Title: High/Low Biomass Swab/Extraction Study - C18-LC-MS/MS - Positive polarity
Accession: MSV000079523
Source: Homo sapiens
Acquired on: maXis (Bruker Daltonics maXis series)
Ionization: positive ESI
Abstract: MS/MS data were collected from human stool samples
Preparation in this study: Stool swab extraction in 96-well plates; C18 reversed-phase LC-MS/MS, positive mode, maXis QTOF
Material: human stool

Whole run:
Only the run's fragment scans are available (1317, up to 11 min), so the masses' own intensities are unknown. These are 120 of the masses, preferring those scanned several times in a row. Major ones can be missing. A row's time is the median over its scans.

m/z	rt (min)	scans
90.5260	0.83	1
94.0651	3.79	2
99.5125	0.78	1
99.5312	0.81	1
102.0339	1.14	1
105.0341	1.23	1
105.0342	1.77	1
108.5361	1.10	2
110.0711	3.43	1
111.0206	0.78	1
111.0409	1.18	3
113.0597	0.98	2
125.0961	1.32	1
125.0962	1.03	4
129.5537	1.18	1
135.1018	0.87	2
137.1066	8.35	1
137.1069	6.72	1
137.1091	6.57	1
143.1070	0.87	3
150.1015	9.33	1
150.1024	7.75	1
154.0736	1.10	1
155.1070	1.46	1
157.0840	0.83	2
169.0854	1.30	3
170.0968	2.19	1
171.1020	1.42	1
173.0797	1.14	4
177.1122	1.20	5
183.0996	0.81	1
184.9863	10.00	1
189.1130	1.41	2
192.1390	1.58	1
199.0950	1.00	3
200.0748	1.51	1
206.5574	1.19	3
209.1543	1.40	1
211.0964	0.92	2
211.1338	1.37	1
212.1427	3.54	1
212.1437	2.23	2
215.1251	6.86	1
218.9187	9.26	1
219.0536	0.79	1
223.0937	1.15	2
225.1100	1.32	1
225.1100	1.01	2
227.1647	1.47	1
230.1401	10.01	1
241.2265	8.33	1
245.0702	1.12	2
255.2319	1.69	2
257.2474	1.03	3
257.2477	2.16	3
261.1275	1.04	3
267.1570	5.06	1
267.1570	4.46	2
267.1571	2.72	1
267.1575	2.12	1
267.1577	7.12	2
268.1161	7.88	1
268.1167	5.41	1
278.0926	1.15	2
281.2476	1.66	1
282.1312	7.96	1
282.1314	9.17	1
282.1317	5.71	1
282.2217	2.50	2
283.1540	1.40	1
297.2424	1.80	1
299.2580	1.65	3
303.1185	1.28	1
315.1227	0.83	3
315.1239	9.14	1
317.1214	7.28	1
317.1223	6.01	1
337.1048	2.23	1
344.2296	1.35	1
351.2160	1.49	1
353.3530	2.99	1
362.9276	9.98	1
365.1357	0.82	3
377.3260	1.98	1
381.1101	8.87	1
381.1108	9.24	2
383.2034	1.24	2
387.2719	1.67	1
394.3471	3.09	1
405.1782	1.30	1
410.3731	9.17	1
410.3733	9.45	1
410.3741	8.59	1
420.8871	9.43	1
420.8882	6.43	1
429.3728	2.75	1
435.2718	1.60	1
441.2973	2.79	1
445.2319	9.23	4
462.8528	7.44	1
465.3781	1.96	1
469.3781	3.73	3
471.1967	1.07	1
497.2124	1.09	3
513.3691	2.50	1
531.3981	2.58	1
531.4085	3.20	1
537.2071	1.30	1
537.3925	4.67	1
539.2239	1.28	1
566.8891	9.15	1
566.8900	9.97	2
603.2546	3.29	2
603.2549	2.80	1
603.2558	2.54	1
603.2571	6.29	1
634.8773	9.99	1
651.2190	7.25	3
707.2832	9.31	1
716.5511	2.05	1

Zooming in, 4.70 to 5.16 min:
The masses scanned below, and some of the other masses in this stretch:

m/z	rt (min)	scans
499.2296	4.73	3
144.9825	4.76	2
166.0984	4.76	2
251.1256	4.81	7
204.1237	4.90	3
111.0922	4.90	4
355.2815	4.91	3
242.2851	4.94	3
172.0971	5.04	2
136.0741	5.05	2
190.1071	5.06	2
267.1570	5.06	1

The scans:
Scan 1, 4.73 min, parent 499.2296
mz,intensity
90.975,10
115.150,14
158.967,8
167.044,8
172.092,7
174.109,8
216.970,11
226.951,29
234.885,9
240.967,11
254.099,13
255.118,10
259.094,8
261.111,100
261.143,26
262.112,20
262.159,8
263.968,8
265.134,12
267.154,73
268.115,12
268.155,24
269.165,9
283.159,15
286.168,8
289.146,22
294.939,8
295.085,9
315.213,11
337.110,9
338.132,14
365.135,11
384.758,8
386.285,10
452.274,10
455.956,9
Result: Ion formula probably C26H36NaO8+. A better scan would help confirm this. Much of the strong signal is not assigned to this ion.

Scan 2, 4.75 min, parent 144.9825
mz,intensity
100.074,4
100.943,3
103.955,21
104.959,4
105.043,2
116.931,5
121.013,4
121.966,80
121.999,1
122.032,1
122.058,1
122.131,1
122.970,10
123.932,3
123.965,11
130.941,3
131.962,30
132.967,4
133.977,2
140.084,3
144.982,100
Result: Ion formula probably C5H2N2NaS+. The call may need more than this one scan. Much of the strong signal is not assigned to this ion.

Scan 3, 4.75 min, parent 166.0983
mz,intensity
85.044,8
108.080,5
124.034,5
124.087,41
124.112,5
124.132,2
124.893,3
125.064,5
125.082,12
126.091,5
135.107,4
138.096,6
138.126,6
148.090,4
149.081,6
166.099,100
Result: Mass differences fit C2H2O to 124.087. Formula candidates: C8H12N3O+, score 0.28. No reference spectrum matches.

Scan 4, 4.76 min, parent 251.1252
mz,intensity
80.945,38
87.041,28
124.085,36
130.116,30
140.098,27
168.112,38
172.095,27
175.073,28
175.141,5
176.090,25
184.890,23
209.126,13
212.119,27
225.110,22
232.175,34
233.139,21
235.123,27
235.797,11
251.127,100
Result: Ion formula probably C12H20NaO4+. Another ion of the same compound would help confirm this.

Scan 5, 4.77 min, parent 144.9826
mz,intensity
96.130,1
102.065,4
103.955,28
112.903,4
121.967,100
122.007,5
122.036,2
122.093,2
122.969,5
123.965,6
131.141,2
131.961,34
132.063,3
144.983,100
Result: Ion formula probably C5H2N2NaS+. The call may need more than this one scan. Much of the strong signal is not assigned to this ion.

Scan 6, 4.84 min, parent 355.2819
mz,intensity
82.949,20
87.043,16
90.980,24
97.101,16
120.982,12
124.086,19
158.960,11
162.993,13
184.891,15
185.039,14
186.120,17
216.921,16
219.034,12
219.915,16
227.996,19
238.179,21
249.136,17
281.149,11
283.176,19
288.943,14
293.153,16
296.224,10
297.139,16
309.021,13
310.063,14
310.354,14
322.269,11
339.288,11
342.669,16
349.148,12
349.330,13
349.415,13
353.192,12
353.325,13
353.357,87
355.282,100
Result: Fragments with one fitting formula: 97.101 C7H13+, 87.043 C4H7O2+. No formula scored well. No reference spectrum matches.

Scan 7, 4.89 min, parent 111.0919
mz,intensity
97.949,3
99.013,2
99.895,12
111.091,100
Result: Ion formula probably C6H11N2+.

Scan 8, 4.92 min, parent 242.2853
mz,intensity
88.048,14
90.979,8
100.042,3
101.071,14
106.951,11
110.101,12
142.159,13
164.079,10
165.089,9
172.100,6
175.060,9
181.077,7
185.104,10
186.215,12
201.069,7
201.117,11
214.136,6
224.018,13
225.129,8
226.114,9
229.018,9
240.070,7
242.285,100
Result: Ion formula probably C16H36N+. A better scan would help confirm this.

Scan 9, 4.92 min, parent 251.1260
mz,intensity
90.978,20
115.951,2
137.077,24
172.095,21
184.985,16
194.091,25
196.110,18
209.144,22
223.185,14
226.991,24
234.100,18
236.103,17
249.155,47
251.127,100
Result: Ion formula probably C12H20NaO4+. Another ion of the same compound would help confirm this.

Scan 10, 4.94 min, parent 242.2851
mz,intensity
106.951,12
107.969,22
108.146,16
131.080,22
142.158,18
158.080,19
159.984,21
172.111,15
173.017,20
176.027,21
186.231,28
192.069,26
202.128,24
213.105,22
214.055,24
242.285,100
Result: Ion formula probably C16H36N+.

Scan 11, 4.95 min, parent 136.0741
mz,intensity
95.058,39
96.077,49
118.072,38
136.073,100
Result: Ion formula probably C6H11NNaO+. A better scan would help confirm this.

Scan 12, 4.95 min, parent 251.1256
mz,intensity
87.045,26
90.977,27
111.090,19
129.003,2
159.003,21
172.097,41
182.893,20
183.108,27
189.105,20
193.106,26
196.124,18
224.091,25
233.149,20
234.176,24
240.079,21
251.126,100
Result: Ion formula probably C12H20NaO4+. Another ion of the same compound would help confirm this. Much of the strong signal is not assigned to this ion.

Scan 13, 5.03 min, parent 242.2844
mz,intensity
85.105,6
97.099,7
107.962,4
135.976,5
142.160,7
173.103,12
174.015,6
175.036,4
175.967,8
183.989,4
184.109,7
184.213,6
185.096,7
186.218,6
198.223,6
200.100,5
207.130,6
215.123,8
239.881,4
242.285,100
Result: Ion formula probably C16H36N+.

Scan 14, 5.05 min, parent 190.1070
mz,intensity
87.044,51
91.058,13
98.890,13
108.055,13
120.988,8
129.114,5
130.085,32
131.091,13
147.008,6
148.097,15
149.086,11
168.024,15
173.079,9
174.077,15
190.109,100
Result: Ion formula probably C8H16NO4+.
Peak formulas, by exact mass:
  87.044: C4H7O2+ loss of C4H9NO2
  130.085: C6H12NO2+ loss of C2H4O2
  148.097: C6H14NO3+ loss of C2H2O
  174.077: C7H12NO4+ loss of CH4
  190.109: precursor

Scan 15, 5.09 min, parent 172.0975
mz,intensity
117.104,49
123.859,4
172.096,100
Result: Ion formula probably C8H14NO3+. Another ion of the same compound would help confirm this.

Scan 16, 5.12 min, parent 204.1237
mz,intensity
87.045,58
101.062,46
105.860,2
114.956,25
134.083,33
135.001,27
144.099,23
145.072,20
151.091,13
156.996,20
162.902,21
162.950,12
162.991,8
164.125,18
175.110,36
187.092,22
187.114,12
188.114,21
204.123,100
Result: Ion formula probably C9H18NO4+.

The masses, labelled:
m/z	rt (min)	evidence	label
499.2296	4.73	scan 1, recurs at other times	tentatively C26H36NaO8+ (the spectrum may be mixed) (perhaps background, or a peak's tail)
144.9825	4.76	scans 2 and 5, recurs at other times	tentatively C5H2N2NaS+ (the spectrum may be mixed) (perhaps background, or a peak's tail)
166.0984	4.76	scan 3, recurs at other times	unknown (perhaps background, or a peak's tail)
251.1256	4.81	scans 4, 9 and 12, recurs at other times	tentatively C12H20NaO4+ (perhaps background, or a peak's tail)
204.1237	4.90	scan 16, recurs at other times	tentatively C9H18NO4+ (perhaps background, or a peak's tail)
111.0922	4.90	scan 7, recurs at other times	tentatively C6H11N2+ (perhaps background, or a peak's tail)
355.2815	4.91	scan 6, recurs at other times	unknown (perhaps background, or a peak's tail)
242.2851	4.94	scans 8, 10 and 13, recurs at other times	tentatively C16H36N+ (perhaps background, or a peak's tail)
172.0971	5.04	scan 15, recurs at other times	tentatively C8H14NO3+ (perhaps background, or a peak's tail)
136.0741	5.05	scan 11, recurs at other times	tentatively C6H11NNaO+ (perhaps background, or a peak's tail)
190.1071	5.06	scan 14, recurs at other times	tentatively C8H16NO4+ (perhaps background, or a peak's tail)
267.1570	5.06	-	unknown